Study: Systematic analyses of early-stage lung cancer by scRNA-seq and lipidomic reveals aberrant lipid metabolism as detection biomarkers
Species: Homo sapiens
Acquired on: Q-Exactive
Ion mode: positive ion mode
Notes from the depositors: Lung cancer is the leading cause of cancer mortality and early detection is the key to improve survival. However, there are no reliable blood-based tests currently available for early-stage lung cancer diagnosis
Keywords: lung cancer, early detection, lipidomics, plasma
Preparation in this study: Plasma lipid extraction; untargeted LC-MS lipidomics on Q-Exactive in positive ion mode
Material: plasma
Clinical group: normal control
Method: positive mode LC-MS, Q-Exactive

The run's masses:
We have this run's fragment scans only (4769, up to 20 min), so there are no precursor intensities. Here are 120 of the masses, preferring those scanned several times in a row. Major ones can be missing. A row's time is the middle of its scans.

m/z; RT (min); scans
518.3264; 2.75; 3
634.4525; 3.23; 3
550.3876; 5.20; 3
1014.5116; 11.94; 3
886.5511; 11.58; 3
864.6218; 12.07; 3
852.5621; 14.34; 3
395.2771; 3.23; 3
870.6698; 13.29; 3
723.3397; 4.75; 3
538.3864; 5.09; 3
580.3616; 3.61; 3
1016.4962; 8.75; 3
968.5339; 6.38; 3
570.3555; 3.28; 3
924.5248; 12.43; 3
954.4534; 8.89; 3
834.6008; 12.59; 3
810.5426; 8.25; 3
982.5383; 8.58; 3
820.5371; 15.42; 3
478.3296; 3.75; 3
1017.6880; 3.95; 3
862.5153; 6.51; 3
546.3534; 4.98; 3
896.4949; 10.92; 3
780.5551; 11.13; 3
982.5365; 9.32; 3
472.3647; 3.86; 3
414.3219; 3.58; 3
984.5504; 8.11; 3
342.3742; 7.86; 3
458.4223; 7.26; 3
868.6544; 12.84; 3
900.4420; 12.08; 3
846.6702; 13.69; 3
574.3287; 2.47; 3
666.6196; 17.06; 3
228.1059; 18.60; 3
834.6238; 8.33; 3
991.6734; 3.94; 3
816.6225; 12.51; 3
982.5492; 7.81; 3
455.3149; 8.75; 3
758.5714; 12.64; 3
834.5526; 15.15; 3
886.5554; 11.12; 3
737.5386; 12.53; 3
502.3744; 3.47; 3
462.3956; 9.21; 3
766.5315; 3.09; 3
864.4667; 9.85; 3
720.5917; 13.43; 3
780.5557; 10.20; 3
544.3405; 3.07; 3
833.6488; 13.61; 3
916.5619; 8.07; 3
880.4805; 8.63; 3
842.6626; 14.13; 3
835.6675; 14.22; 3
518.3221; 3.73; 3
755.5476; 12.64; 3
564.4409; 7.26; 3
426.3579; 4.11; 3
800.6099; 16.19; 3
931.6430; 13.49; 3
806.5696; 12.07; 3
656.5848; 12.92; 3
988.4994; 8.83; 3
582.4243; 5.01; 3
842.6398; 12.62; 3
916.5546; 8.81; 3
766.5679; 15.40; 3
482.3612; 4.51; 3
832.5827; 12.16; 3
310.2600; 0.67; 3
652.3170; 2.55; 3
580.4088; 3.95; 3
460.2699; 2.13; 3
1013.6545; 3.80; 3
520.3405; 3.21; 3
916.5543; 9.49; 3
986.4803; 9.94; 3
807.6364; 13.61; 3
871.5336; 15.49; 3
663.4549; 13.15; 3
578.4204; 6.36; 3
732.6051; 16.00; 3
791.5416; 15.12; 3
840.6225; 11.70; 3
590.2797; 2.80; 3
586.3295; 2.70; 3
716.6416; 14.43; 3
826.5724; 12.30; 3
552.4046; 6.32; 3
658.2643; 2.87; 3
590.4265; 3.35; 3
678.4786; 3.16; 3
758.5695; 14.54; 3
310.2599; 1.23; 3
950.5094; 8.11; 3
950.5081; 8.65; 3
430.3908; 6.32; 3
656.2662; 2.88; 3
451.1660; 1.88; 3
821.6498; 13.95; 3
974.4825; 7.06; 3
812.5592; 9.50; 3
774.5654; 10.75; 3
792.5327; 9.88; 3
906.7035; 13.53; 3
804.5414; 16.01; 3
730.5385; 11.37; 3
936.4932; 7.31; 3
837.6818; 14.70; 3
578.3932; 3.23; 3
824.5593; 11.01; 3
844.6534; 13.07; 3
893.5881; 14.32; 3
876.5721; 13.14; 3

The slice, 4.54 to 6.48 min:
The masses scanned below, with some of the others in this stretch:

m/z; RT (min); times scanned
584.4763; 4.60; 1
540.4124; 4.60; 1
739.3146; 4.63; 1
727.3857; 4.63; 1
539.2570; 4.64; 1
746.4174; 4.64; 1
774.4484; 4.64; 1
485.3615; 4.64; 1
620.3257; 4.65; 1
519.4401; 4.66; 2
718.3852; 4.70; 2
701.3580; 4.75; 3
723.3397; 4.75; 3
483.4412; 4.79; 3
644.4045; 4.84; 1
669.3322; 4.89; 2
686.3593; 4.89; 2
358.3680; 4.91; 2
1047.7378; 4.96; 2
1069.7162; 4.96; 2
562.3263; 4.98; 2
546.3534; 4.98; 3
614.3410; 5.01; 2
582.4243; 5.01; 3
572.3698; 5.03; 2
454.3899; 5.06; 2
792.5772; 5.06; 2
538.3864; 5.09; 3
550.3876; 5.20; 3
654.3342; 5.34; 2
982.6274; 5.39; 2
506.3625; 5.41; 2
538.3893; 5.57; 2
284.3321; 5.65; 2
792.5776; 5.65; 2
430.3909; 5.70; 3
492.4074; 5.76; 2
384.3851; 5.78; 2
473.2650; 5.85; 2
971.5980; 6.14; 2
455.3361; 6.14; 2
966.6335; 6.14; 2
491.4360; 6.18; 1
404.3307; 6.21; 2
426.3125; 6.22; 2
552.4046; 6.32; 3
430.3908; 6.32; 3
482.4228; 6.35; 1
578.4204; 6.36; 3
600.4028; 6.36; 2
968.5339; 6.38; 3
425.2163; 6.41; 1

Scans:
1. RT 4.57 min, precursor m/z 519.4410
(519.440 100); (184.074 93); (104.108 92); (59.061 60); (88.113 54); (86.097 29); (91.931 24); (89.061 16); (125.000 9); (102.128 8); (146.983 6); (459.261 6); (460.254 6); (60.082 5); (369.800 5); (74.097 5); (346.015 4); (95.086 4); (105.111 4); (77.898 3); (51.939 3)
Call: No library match. No formula scored well. Low-mass fragments fit 104.108 C5H14NO+, 102.128 C6H16N+, 89.061 C4H9O2+, 88.113 C5H14N+, 86.097 C5H12N+, 60.082 C3H10N+, 59.061 C2H7N2+.

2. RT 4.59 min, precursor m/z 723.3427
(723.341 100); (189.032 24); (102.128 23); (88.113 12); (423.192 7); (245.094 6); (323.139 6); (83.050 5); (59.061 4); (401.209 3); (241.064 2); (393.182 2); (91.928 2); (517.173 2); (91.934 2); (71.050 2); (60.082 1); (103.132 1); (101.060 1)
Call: C35H58NaO10P2+; most likely C35H58O10P2 as [M+Na]+. No structure assigned. This ion alone may not settle the call.
Assigned peaks:
  71.050 C4H7O+
  83.050 C5H7O+
  517.173 C21H36NaO9P2+
  723.341 C35H58NaO10P2+ precursor

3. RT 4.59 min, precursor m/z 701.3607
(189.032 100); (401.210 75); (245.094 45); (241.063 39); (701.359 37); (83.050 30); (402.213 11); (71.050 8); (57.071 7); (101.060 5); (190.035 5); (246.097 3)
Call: Appears at about the same time as scan 2, and together they fit one molecule, C35H58O10P2, as [M+Na]+ there and [M+H]+ here. That would make the ion C35H59O10P2+.
Assigned peaks:
  57.071 C4H9+
  71.050 C4H7O+
  83.050 C5H7O+
  101.060 C5H9O2+
  189.032 C7H10O4P+
  241.063 C11H14O4P+
  245.094 C11H18O4P+
  401.210 C20H34O6P+
  701.359 C35H59O10P2+ precursor
Ranked candidates for C35H58O10P2 [M+H]+:
  COP(=O)(OCC(CO)(CO)COP(=O)(OC)Oc1ccc(C(C)(C)C)cc1C(C)(C)C)Oc1ccc(C(C)(C)C)cc1C(C)(C)C (in silico): 14%
  other: 86%

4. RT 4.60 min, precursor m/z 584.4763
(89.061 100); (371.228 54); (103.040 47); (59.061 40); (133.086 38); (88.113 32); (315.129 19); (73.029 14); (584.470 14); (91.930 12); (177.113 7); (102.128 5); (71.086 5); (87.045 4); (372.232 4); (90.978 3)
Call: Ion formula C30H66NO9+; adduct and structure open. Class: Organooxygen compounds. This scan alone may not settle the call.
Assigned peaks:
  71.086 C5H11+
  73.029 C3H5O2+
  87.045 C4H7O2+
  89.061 C4H9O2+
  103.040 C4H7O3+
  133.086 C6H13O3+
  177.113 C8H17O4+
  371.228 C16H35O9+

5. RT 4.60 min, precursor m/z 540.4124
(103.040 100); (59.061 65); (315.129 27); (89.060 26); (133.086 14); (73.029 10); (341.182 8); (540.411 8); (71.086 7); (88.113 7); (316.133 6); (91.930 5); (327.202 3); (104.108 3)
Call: Best ion formula, uncertain: C27H58NO9+. The call may need more than this one scan.
Assigned peaks:
  71.086 C5H11+
  73.029 C3H5O2+
  89.060 C4H9O2+
  103.040 C4H7O3+
  133.086 C6H13O3+
  341.182 C14H29O9+
  540.411 C27H58NO9+ precursor
Ranked candidates for C27H54O9 [M+NH4]+:
  CCCCCCCCCCCC(=O)OCCOCCOCCOCCOCCOCCOCCOC: 17%
  other: 83%

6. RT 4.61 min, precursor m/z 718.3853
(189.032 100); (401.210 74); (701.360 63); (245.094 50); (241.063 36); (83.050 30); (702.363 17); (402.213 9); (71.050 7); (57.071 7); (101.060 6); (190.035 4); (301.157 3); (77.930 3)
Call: Comes out with scan 2, and together they fit one molecule, C35H58O10P2, as [M+Na]+ there and [M+NH4]+ here. That would make the ion C35H62NO10P2+.
Assigned peaks:
  57.071 C4H9+
  71.050 C4H7O+
  83.050 C5H7O+
  101.060 C5H9O2+
  189.032 C7H10O4P+
  241.063 C11H14O4P+
  245.094 C11H18O4P+
  401.210 C20H34O6P+
  701.360 C35H59O10P2+
Ranked candidates for C35H58O10P2 [M+NH4]+:
  COP(=O)(OCC(CO)(CO)COP(=O)(OC)Oc1ccc(C(C)(C)C)cc1C(C)(C)C)Oc1ccc(C(C)(C)C)cc1C(C)(C)C (in silico): 13%
  other: 87%

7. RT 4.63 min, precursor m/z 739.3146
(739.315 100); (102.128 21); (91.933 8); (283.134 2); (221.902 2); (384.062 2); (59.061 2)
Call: Best ion formula, uncertain: C35H58KO10P2+. This ion alone may not settle the call.

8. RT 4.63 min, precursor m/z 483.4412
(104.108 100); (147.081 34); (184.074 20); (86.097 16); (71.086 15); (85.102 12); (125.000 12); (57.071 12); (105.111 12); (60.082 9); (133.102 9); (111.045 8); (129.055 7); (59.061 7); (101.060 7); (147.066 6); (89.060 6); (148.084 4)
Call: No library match. No formula scored well. Low-mass fragments fit 133.102 C10H13+, 104.108 C5H14NO+, 89.060 C4H9O2+, 86.097 C5H12N+, 85.102 C6H13+, 71.086 C5H11+, 60.082 C3H10N+, 59.061 C2H7N2+, 57.071 C4H9+.

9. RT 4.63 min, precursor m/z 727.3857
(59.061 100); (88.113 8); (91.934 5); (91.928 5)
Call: Best ion formula, uncertain: C36H61N2O9P2+. This ion alone may not settle the call.
Assigned peaks:
  59.061 C2H7N2+
  88.113 C5H14N+

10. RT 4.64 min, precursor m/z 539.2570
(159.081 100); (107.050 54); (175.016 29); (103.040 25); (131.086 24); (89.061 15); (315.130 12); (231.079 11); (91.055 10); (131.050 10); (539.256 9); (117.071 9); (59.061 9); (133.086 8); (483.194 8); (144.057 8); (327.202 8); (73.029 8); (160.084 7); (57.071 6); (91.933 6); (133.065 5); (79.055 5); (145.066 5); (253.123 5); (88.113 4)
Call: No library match. Tentative formulas, best first: C21H39N4O12+ 0.09. Low-mass fragments fit 117.071 C9H9+, 103.040 C4H7O3+, 91.055 C7H7+, 89.061 C4H9O2+, 79.055 C6H7+, 73.029 C3H5O2+, 59.061 C2H7N2+, 57.071 C4H9+.

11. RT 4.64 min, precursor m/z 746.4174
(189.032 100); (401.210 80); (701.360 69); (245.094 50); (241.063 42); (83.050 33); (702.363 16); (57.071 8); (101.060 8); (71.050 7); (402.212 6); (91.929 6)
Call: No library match. No formula scored well. Losses from the precursor: C2H7N to 701.360. Low-mass fragments fit 57.071 C4H9+.

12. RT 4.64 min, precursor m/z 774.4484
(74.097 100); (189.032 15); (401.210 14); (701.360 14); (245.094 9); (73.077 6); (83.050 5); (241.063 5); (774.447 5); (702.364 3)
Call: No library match. No formula scored well. Low-mass fragments fit 74.097 C4H12N+, 73.077 C3H9N2+.

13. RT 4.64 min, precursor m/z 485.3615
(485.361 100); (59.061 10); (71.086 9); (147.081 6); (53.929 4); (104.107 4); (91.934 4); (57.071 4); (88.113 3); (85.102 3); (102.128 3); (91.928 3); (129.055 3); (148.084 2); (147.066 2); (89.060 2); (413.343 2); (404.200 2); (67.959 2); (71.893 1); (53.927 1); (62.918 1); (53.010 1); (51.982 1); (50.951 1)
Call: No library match. No formula scored well. Low-mass fragments fit 104.107 C5H14NO+, 102.128 C6H16N+, 89.060 C4H9O2+, 88.113 C5H14N+, 85.102 C6H13+, 71.086 C5H11+, 59.061 C2H7N2+, 57.071 C4H9+.

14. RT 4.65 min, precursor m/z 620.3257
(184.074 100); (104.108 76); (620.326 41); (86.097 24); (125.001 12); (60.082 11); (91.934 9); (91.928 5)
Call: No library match. No formula scored well. Low-mass fragments fit 104.108 C5H14NO+, 86.097 C5H12N+, 60.082 C3H10N+.

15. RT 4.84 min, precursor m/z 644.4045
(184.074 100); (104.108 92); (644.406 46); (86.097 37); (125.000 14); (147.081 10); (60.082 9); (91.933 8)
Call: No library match. No formula scored well. Low-mass fragments fit 104.108 C5H14NO+, 86.097 C5H12N+, 60.082 C3H10N+.

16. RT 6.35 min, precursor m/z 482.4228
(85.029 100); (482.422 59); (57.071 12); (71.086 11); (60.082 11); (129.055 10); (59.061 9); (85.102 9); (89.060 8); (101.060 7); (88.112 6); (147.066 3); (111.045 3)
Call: Best ion formula, uncertain: C29H56NO4+.
Assigned peaks:
  57.071 C4H9+
  60.082 C3H10N+
  71.086 C5H11+
  85.029 C4H5O2+
  85.102 C6H13+
  88.112 C5H14N+
  101.060 C5H9O2+
  129.055 C6H9O3+
  482.422 C29H56NO4+ precursor

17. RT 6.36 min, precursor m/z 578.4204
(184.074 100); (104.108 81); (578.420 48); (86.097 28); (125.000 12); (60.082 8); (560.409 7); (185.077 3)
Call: Fragments are those of a lysophosphatidylcholine. Mass fits LPC 22:1, C30H60NO7P, as [M+H]+.
Assigned peaks:
  60.082 C3H10N+
  86.097 C5H12N+
  104.108 C5H14NO+
  125.000 C2H6O4P+
  560.409 C30H59NO6P+
  578.420 C30H61NO7P+ precursor

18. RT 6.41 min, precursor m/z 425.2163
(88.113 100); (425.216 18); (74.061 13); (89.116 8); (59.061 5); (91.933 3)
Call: Tentatively 6-ethoxy-2,4-dimethylquinoline, CCOc1ccc2nc(C)cc(C)c2c1 (C13H15NO, [2M+Na]+). This ion alone may not settle the call.
Assigned peaks:
  59.061 C2H7N2+
  74.061 C3H8NO+
  88.113 C5H14N+

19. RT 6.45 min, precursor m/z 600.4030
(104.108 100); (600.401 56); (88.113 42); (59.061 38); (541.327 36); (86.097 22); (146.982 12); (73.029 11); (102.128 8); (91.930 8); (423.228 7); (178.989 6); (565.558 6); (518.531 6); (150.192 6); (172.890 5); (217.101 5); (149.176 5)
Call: Comes out with scan 17, and together they fit one molecule, C30H60NO7P, as [M+H]+ there and [M+Na]+ here. So this ion is probably C30H60NNaO7P+.
Assigned peaks:
  73.029 C3H5O2+
  86.097 C5H12N+
  88.113 C5H14N+
  102.128 C6H16N+
  104.108 C5H14NO+
  146.982 C2H5NaO4P+
  541.327 C27H51NaO7P+
  600.401 C30H60NNaO7P+ precursor

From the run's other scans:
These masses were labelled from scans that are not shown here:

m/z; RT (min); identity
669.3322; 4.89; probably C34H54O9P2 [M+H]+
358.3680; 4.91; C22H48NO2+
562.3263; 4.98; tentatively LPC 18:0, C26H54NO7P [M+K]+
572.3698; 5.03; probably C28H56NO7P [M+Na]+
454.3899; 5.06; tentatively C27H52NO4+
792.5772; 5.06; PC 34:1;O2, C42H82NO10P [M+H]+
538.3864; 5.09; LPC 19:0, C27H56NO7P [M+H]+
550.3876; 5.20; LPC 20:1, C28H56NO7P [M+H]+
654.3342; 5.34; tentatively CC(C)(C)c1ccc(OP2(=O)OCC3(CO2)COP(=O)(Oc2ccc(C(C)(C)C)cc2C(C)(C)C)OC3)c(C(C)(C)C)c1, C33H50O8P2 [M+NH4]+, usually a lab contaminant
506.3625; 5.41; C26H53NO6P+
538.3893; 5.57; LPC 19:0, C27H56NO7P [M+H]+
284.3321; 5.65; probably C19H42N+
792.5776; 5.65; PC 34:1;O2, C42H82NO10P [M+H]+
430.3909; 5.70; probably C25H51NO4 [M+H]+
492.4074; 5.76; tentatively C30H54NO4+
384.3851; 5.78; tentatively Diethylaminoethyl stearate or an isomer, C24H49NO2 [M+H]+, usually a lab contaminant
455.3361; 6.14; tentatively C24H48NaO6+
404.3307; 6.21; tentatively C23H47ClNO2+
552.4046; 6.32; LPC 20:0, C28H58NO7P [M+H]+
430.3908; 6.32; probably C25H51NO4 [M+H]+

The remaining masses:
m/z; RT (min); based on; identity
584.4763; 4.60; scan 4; probably C30H66NO9+
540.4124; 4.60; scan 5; tentatively C27H58NO9+
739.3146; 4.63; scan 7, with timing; probably [M+K]+ of the molecule that gives 718.3852 (C35H58O10P2)
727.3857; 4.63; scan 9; tentatively C36H61N2O9P2+
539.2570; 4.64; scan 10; unknown
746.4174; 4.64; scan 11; unknown
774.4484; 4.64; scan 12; unknown
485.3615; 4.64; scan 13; unknown
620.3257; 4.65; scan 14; unknown
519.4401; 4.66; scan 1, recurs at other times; unknown (perhaps background, or a peak's tail)
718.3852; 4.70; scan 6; probably C35H58O10P2 [M+NH4]+
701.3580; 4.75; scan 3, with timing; probably [M+H]+ of the molecule that gives 718.3852 (C35H58O10P2)
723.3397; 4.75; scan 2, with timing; probably [M+Na]+ of the molecule that gives 718.3852 (C35H58O10P2)
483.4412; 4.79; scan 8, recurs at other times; unknown (perhaps background, or a peak's tail)
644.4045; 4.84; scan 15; unknown
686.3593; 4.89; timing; probably [M+NH4]+ of the molecule that gives 669.3322 (C34H54O9P2)
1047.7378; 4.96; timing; probably [2M+H]+ of the molecule that gives 562.3263 (tentatively LPC 18:0)
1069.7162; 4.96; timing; probably [2M+Na]+ of the molecule that gives 562.3263 (tentatively LPC 18:0)
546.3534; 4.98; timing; probably [M+Na]+ of the molecule that gives 562.3263 (tentatively LPC 18:0)
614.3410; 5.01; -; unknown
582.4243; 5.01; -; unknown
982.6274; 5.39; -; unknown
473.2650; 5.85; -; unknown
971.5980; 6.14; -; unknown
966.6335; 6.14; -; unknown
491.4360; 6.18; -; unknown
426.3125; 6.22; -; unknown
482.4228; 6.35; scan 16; tentatively C29H56NO4+
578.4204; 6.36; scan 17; LPC 22:1, C30H60NO7P [M+H]+
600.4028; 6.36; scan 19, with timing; probably [M+Na]+ of the molecule that gives 578.4204 (LPC 22:1)
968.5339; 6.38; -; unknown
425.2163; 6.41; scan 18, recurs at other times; tentatively 6-ethoxy-2,4-dimethylquinoline, C13H15NO [2M+Na]+ (perhaps background, or a peak's tail)

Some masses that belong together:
- At 4.70 min, 4 masses probably come from one molecule, C35H58O10P2: 718.3852 [M+NH4]+, 701.3580 [M+H]+, 723.3397 [M+Na]+ and 739.3146 [M+K]+.
- At 4.89 min, 2 masses probably come from one molecule, C34H54O9P2: 669.3322 [M+H]+ and 686.3593 [M+NH4]+.
- At 4.98 min, 4 masses probably come from one molecule, tentatively LPC 18:0 (C26H54NO7P): 562.3263 [M+K]+, 546.3534 [M+Na]+, 1047.7378 [2M+H]+ and 1069.7162 [2M+Na]+.
- At 6.36 min, 2 masses probably come from one molecule, LPC 22:1 (C30H60NO7P): 578.4204 [M+H]+ and 600.4028 [M+Na]+.